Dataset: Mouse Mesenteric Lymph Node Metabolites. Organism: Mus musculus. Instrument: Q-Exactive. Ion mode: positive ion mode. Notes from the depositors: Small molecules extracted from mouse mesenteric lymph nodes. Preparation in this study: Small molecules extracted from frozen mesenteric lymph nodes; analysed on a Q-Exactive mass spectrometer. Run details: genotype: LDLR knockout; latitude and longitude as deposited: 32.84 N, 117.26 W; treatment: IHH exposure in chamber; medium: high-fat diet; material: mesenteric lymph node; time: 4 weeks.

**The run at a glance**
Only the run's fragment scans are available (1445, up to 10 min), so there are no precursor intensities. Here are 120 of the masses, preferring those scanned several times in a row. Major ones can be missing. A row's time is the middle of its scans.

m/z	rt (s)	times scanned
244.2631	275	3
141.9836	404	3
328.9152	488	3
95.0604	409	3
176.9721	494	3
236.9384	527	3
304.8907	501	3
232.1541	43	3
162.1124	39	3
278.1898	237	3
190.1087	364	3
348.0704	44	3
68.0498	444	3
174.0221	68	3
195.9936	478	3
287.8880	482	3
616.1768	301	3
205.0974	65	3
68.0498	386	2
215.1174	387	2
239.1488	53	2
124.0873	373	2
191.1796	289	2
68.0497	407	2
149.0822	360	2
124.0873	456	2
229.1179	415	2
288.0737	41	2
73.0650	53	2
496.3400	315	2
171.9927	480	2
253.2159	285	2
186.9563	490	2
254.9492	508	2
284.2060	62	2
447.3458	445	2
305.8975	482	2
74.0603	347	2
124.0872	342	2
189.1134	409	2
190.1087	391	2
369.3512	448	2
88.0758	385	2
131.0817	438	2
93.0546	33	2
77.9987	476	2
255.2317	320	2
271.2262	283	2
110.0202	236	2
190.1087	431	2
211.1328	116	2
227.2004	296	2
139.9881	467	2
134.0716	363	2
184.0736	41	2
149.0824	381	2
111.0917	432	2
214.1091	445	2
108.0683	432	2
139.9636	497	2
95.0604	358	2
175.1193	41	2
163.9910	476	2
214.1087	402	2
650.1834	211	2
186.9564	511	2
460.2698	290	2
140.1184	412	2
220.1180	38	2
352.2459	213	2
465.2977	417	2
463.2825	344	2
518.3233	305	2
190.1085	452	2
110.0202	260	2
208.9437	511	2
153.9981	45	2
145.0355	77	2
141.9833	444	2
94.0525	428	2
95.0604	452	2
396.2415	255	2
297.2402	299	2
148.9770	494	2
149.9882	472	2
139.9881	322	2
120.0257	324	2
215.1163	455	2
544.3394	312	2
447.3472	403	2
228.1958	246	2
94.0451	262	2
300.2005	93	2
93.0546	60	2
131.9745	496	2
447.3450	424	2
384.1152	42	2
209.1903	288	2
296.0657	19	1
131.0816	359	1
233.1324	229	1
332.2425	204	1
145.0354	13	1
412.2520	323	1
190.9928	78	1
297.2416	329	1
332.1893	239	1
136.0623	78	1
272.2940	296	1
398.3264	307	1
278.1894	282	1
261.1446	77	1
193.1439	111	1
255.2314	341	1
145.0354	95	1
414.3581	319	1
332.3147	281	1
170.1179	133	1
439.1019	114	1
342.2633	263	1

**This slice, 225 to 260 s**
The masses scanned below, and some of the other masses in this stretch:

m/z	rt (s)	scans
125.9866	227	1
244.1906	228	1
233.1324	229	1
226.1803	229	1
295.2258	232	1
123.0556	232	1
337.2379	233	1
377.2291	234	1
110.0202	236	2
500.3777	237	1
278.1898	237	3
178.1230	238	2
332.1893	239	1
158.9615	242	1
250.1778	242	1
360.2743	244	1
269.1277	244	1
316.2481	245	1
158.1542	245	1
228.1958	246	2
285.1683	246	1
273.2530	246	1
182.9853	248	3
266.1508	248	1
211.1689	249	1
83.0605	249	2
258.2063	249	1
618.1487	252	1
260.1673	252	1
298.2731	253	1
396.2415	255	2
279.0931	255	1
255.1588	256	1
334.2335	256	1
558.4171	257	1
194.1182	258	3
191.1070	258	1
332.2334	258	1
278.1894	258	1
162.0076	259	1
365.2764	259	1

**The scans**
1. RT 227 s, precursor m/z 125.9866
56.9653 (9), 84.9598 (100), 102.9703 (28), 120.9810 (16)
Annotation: Probably not a sample metabolite as such: calcium adduct ion, CaC3H4NO2+.

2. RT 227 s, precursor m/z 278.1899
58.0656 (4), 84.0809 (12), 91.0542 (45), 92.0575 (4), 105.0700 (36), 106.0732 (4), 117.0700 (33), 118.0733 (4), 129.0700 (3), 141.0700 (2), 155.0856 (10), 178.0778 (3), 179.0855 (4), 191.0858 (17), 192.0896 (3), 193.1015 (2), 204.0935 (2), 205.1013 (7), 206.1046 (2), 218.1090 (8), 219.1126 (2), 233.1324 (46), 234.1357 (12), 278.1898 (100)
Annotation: [M+H]+ of Amitriptyline (C20H23N); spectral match. C1Cc2ccccc2C(=CCCN(C)C)c2ccccc21. Belongs to Dibenzocycloheptenes.
Assigned peaks:
  58.0656: C3H8N+ dimethyliminium
  84.0809: C5H10N+
  91.0542: C7H7+ benzyl/tropylium
  105.0700: C8H9+
  117.0700: C9H9+
  129.0700: C10H9+
  141.0700: C11H9+
  155.0856: C12H11+
  179.0855: C14H11+ (C6H13N lost)
  191.0858: C15H11+ (C5H13N lost)
  193.1015: C15H13+ (C5H11N lost)
  205.1013: C16H13+ from *C=C1c2ccccc2CCc2ccccc21
  218.1090: C17H14+•
  233.1324: C18H17+ (C2H7N lost)
  278.1898: C20H24N+ precursor

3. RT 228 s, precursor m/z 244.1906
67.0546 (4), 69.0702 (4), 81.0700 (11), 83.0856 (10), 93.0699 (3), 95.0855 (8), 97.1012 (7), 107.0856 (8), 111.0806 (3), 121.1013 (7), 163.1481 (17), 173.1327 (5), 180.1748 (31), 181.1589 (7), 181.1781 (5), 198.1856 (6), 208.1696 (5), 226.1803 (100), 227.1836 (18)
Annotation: C13H26NO3+; most likely C13H25NO3 as [M+H]+. No structure assigned. Likely class: Fatty Acyls.
Assigned peaks:
  81.0700: C6H9+
  83.0856: C6H11+
  95.0855: C7H11+
  97.1012: C7H13+
  107.0856: C8H11+
  121.1013: C9H13+
  163.1481: C12H19+
  173.1327: C13H17+
  180.1748: C12H22N+ (CH2O2 + H2O lost)
  181.1589: C12H21O+ (CH5NO2 lost)
  198.1856: C12H24NO+ (CH2O2 lost)
  208.1696: C13H22NO+ (2 H2O lost)
  226.1803: C13H24NO2+ (H2O lost)
Candidates for C13H25NO3 [M+H]+, with the chance of each:
  13-amino-13-oxotridecanoic acid, NC(=O)CCCCCCCCCCCC(=O)O (in silico) 0.21
  something else 0.79

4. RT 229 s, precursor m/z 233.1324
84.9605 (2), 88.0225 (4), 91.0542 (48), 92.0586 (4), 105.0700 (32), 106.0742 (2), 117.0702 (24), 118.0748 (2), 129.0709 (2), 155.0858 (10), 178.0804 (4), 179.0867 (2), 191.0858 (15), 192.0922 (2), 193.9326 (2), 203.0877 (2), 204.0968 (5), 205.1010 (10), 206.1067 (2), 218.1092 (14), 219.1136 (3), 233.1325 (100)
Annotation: Ion formula C18H17+; adduct and structure open.
Assigned peaks:
  91.0542: C7H7+
  105.0700: C8H9+
  117.0702: C9H9+
  129.0709: C10H9+
  155.0858: C12H11+ (C6H6 lost)
  191.0858: C15H11+ (C3H6 lost)
  205.1010: C16H13+ (C2H4 lost)
  218.1092: C17H14+•
  233.1325: C18H17+ precursor

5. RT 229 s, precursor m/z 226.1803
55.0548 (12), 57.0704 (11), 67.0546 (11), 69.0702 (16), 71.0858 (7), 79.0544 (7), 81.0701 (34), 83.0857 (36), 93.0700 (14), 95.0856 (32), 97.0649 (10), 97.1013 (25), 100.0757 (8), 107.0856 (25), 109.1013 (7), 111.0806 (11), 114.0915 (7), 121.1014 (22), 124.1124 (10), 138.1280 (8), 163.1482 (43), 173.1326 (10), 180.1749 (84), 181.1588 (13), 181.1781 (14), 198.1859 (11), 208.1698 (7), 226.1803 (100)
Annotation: Appears at about the same time as scan 3, and the two masses fit one molecule, C13H25NO3, as [M+H]+ there and [M+H-H2O]+ here. The ion is then C13H24NO2+.
Assigned peaks:
  55.0548: C4H7+
  57.0704: C4H9+
  67.0546: C5H7+
  69.0702: C5H9+
  71.0858: C5H11+
  79.0544: C6H7+
  81.0701: C6H9+
  83.0857: C6H11+
  93.0700: C7H9+
  95.0856: C7H11+
  97.0649: C6H9O+
  97.1013: C7H13+
  100.0757: C5H10NO+
  107.0856: C8H11+
  109.1013: C8H13+
  111.0806: C7H11O+
  114.0915: C6H12NO+
  121.1014: C9H13+
  124.1124: C8H14N+
  138.1280: C9H16N+ (C4H8O2 lost)
  163.1482: C12H19+ (CH5NO2 lost)
  180.1749: C12H22N+ (CH2O2 lost)
  181.1588: C12H21O+ (CH3NO lost)
  226.1803: C13H24NO2+ precursor

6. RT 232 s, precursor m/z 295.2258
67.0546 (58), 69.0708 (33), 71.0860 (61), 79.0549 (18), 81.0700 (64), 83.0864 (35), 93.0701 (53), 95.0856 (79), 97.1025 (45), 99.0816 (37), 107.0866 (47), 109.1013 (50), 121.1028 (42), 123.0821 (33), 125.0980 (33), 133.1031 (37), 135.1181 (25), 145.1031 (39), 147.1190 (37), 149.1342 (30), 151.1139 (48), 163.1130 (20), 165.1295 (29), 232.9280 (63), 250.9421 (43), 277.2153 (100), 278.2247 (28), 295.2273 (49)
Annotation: Ion formula C18H31O3+; adduct and structure open. Likely class: Fatty Acyls.
Assigned peaks:
  67.0546: C5H7+
  69.0708: C5H9+
  71.0860: C5H11+
  79.0549: C6H7+
  81.0700: C6H9+
  83.0864: C6H11+
  93.0701: C7H9+
  95.0856: C7H11+
  99.0816: C6H11O+
  107.0866: C8H11+
  109.1013: C8H13+
  277.2153: C18H29O2+ (H2O lost)
  278.2247: C18H30O2+•
  295.2273: C18H31O3+ precursor

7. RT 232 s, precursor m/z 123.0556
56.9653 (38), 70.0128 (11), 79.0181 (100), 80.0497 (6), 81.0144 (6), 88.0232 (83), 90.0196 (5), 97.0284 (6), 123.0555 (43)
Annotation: C6H7N2O+; most likely C6H6N2O as [M+H]+. No structure assigned.

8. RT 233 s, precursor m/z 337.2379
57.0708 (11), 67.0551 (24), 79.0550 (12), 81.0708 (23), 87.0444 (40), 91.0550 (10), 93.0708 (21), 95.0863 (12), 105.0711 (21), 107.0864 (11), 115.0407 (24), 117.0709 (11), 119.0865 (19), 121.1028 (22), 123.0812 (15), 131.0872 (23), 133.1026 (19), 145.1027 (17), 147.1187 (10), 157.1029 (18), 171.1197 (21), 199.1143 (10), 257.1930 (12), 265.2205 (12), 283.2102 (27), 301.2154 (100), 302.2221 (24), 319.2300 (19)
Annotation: Ion formula C20H33O4+; adduct and structure open. This ion alone may not settle the call.
Assigned peaks:
  57.0708: C4H9+
  67.0551: C5H7+
  79.0550: C6H7+
  81.0708: C6H9+
  87.0444: C4H7O2+
  91.0550: C7H7+
  93.0708: C7H9+
  95.0863: C7H11+
  105.0711: C8H9+
  107.0864: C8H11+
  117.0709: C9H9+
  119.0865: C9H11+
  123.0812: C8H11O+
  301.2154: C20H29O2+ (2 H2O lost)

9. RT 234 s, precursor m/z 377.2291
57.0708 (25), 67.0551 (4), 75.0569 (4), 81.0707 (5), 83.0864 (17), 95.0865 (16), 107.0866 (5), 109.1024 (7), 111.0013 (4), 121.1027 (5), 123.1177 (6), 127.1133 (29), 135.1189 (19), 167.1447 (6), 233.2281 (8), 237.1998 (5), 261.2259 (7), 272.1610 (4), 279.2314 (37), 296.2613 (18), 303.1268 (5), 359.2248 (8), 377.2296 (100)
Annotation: C20H34NaO5+; most likely C20H34O5 as [M+Na]+. No structure assigned.
Assigned peaks:
  57.0708: C4H9+
  67.0551: C5H7+
  81.0707: C6H9+
  83.0864: C6H11+
  95.0865: C7H11+
  107.0866: C8H11+
  109.1024: C8H13+
  123.1177: C9H15+
  233.2281: C17H29+
  377.2296: C20H34NaO5+ precursor
Candidates for C20H34O5 [M+Na]+, with the chance of each:
  alprostadil, CCCCCC(O)C=CC1C(O)CC(=O)C1CCCCCCC(=O)O 0.06
  5-F2c-IsoP, CCCCCC=CCC1C(O)CC(O)C1C=CC(O)CCCC(=O)O 0.04
  Prostaglandin H1, CCCCCC(O)C=CC1C2CC(OO2)C1CCCCCCC(=O)O 0.04
  something else 0.86

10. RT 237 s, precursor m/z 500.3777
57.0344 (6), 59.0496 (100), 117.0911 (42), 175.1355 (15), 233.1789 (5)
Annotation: Likely PPG (8), CC(O)COC(C)COC(C)COC(C)COC(C)COC(C)COC(C)COC(C)CO (C24H50O9, [M+NH4]+). Likely class: Organooxygen compounds.
Assigned peaks:
  57.0344: C3H5O+
  59.0496: C3H7O+
  117.0911: C6H13O2+
  175.1355: C12H17N+•
Candidates for C24H50O9 [M+NH4]+, with the chance of each:
  PPG (8), CC(O)COC(C)COC(C)COC(C)COC(C)COC(C)COC(C)COC(C)CO 0.72
  CC(O)COC(C)COC(C)COC(C)COCC(C)OCC(C)OCC(C)OCC(C)O 0.06
  something else 0.22

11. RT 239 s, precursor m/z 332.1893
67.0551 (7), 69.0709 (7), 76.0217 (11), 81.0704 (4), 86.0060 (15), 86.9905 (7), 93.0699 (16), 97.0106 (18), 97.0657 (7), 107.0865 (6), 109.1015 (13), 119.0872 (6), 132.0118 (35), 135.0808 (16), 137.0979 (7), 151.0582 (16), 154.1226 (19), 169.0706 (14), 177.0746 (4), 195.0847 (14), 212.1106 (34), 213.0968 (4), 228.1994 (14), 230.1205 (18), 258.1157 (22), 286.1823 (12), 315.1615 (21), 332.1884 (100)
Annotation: C16H30NO4S+; most likely C16H29NO4S as [M+H]+. No structure assigned. Likely class: Carboxylic acids and derivatives.
Assigned peaks:
  67.0551: C5H7+
  69.0709: C5H9+
  76.0217: C2H6NS+
  81.0704: C6H9+
  86.0060: C3H4NS+
  86.9905: C3H3OS+
  93.0699: C7H9+
  97.0106: C5H5S+
  97.0657: C6H9O+
  107.0865: C8H11+
  109.1015: C8H13+
  132.0118: C4H6NO2S+
  135.0808: C9H11O+
  151.0582: C9H11S+
  154.1226: C9H16NO+
  177.0746: C11H13S+
  212.1106: C11H18NOS+
  230.1205: C11H20NO2S+
  258.1157: C12H20NO3S+ (C4H10O lost)
  286.1823: C15H28NO2S+ (CH2O2 lost)
  315.1615: C16H27O4S+ (NH3 lost)
  332.1884: C16H30NO4S+ precursor
Candidates for C16H29NO4S [M+H]+, with the chance of each:
  CCCCOC(=O)CCCCCCCC1NC(C(=O)O)CS1 (in silico) 0.15
  something else 0.85

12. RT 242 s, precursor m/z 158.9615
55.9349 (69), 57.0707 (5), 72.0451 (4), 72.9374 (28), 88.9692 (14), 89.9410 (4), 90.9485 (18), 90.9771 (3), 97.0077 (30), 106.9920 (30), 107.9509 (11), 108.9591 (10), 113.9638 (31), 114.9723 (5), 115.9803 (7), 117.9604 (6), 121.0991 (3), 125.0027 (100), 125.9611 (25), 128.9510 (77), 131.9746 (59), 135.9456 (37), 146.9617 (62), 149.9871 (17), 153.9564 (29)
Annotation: Likely salt cluster ion.

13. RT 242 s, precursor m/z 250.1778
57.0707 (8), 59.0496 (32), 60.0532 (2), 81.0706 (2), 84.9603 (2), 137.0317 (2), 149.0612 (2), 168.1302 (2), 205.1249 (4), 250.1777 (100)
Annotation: C13H25NNaO2+; most likely C13H25NO2 as [M+Na]+. No structure assigned. This ion alone may not settle the call.
Assigned peaks:
  57.0707: C4H9+
  59.0496: C3H7O+
  81.0706: C6H9+
  250.1777: C13H25NNaO2+ precursor

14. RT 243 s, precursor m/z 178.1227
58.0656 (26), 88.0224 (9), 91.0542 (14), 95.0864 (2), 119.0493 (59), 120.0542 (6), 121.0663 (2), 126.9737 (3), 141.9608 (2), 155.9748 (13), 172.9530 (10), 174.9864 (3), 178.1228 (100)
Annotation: Ion formula C11H16NO+; adduct and structure open. This scan alone may not settle the call.
Assigned peaks:
  58.0656: C3H8N+
  91.0542: C7H7+ (C4H9NO lost)
  119.0493: C8H7O+ (C3H9N lost)
  178.1228: C11H16NO+ precursor
Candidates for C11H16NO [M]+, with the chance of each:
  (2-formylphenyl)methyl-trimethylazanium, C[N+](C)(C)Cc1ccccc1C=O 0.25
  (3-formylphenyl)methyl-trimethylazanium, C[N+](C)(C)Cc1cccc(C=O)c1 0.20
  trimethyl(phenacyl)azanium, C[N+](C)(C)CC(=O)c1ccccc1 0.09
  something else 0.46

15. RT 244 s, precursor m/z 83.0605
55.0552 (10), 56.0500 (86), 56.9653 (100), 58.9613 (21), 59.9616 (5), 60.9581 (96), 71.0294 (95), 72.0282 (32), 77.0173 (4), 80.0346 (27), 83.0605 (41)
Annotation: Best ion formula, uncertain: C4H7N2+. The call may need more than this one scan. Some main peaks are unassigned, so the spectrum may be mixed.

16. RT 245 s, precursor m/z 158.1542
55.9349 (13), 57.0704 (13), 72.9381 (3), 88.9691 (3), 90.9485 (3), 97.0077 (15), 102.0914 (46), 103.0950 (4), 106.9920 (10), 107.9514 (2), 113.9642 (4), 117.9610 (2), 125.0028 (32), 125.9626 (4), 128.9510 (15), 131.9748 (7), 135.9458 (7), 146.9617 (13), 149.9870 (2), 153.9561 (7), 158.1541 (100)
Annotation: C9H20NO+; most likely C9H19NO as [M+H]+. No structure assigned.

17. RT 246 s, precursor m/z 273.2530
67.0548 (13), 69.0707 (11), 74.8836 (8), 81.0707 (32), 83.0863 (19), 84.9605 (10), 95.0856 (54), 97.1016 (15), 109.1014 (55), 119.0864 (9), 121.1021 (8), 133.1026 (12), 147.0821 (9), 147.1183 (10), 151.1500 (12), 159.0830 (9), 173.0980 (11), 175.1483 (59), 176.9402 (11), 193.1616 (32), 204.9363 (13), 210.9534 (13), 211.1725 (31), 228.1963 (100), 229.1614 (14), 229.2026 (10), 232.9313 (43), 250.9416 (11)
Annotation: Precursor loses C2H7N to 228.1963. Fragments with one fitting formula: 97.1016 C7H13+, 83.0863 C6H11+, 69.0707 C5H9+, 67.0548 C5H7+. Formula candidates: C15H33N2O2+, score 0.16. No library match.

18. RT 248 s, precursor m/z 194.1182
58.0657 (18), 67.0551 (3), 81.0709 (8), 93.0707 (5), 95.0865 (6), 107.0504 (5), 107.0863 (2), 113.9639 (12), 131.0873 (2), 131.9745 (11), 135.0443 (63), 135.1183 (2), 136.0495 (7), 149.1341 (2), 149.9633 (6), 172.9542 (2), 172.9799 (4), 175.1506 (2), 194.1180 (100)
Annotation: C11H16NO2+; most likely C11H15NO2 as [M+H]+. No structure assigned. This scan alone may not settle the call.
Assigned peaks:
  58.0657: C3H8N+
  67.0551: C5H7+
  81.0709: C6H9+
  93.0707: C7H9+
  95.0865: C7H11+ (C4H5NO2 lost)
  135.0443: C8H7O2+ (C3H9N lost)
  194.1180: C11H16NO2+ precursor

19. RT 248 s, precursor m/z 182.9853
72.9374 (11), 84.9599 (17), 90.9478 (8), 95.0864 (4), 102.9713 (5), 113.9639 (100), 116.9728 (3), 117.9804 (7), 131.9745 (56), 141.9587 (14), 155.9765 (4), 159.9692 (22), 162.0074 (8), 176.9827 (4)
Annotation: Likely inorganic or metal-containing ion.

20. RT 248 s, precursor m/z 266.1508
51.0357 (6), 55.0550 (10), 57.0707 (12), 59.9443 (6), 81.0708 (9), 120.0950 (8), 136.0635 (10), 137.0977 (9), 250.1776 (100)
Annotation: Best ion formula, uncertain: C13H25KNO2+. This ion alone may not settle the call. Some main peaks are unassigned, so the spectrum may be mixed.

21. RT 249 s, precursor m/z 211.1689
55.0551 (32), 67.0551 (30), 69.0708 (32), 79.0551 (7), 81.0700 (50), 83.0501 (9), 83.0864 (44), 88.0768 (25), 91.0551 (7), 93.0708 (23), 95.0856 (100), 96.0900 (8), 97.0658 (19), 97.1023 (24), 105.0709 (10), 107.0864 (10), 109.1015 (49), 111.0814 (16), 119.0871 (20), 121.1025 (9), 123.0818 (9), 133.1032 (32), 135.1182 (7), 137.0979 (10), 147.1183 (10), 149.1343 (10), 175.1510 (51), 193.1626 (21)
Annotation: Probably FA 13:1;O, C13H24O3, as [M+H-H2O]+.
Assigned peaks:
  55.0551: C4H7+
  67.0551: C5H7+
  69.0708: C5H9+
  79.0551: C6H7+
  81.0700: C6H9+
  83.0501: C5H7O+
  83.0864: C6H11+
  91.0551: C7H7+
  93.0708: C7H9+
  95.0856: C7H11+
  97.0658: C6H9O+
  97.1023: C7H13+
  105.0709: C8H9+
  107.0864: C8H11+
  109.1015: C8H13+
  111.0814: C7H11O+

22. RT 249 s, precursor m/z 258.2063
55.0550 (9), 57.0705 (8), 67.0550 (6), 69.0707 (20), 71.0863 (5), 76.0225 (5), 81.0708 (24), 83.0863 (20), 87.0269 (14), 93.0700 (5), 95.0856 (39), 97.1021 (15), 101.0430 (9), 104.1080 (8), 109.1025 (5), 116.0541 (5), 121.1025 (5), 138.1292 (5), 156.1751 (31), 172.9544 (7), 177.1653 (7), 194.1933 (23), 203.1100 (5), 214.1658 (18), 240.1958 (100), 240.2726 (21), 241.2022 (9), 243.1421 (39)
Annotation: C14H28NO3+; most likely C14H27NO3 as [M+H]+. No structure assigned.
Assigned peaks:
  55.0550: C4H7+
  57.0705: C4H9+
  67.0550: C5H7+
  69.0707: C5H9+
  71.0863: C5H11+
  81.0708: C6H9+
  83.0863: C6H11+
  93.0700: C7H9+
  95.0856: C7H11+
  97.1021: C7H13+
  104.1080: C5H14NO+
  156.1751: C10H22N+
  240.1958: C14H26NO2+ (H2O lost)

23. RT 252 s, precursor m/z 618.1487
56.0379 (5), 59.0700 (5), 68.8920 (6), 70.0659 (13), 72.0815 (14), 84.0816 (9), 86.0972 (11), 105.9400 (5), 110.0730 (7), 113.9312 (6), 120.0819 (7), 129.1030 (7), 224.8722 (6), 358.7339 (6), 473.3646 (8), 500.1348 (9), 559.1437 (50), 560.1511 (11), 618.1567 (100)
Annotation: Fragments with one fitting formula: 129.1030 C6H13N2O+, 120.0819 C8H10N+, 86.0972 C5H12N+, 84.0816 C5H10N+, 72.0815 C4H10N+, 70.0659 C4H8N+. Possible markers: 86.0972 (leucine or isoleucine immonium), 84.0816 (lysine or pipecolate immonium), 70.0659 (proline immonium). Formula: undetermined. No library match.

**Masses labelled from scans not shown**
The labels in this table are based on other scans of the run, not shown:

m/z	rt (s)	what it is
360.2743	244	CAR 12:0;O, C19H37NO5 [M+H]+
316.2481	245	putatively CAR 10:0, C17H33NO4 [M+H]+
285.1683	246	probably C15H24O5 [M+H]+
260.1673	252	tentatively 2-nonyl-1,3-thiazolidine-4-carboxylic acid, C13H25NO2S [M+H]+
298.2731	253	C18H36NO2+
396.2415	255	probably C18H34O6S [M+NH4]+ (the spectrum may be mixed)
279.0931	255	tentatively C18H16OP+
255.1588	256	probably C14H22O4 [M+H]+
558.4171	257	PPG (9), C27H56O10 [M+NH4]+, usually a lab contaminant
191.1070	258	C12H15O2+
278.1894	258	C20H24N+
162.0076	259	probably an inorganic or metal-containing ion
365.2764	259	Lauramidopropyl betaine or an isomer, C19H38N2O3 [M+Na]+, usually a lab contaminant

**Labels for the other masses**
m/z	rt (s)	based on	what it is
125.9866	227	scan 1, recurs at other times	probably a calcium adduct ion (perhaps background, or a peak's tail)
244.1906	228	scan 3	probably C13H25NO3 [M+H]+
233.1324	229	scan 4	C18H17+
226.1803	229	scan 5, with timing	probably [M+H-H2O]+ of the molecule that gives 244.1906 (C13H25NO3)
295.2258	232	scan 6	C18H31O3+
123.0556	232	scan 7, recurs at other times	probably C6H6N2O [M+H]+ (perhaps background, or a peak's tail)
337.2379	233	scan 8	probably C20H33O4+
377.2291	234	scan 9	probably C20H34O5 [M+Na]+
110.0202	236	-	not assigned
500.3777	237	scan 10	likely PPG (8), C24H50O9 [M+NH4]+, usually a lab contaminant
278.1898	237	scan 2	putatively Amitriptyline, C20H23N [M+H]+
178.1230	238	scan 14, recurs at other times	probably C11H16NO+ (perhaps background, or a peak's tail)
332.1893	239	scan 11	probably C16H29NO4S [M+H]+
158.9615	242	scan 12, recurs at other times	probably a salt cluster ion (perhaps background, or a peak's tail)
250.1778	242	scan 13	probably C13H25NO2 [M+Na]+
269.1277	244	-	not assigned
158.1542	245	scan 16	probably C9H19NO [M+H]+
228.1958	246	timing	probably [M+H]+ of the molecule that gives 250.1778 (C13H25NO2)
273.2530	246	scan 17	not assigned
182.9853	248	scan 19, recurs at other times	probably an inorganic or metal-containing ion (perhaps background, or a peak's tail)
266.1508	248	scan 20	tentatively C13H25KNO2+ (the spectrum may be mixed)
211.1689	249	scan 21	likely FA 13:1;O, C13H24O3 [M+H-H2O]+
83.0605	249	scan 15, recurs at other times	tentatively C4H7N2+ (the spectrum may be mixed) (perhaps background, or a peak's tail)
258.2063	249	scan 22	probably C14H27NO3 [M+H]+
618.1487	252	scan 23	not assigned
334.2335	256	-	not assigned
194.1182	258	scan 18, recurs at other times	probably C11H15NO2 [M+H]+ (perhaps background, or a peak's tail)
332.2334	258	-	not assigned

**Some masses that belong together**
- At 228 s, 2 masses probably come from one molecule, C13H25NO3: 244.1906 [M+H]+ and 226.1803 [M+H-H2O]+.
- At 242 s, 2 masses probably come from one molecule, C13H25NO2: 250.1778 [M+Na]+ and 228.1958 [M+H]+.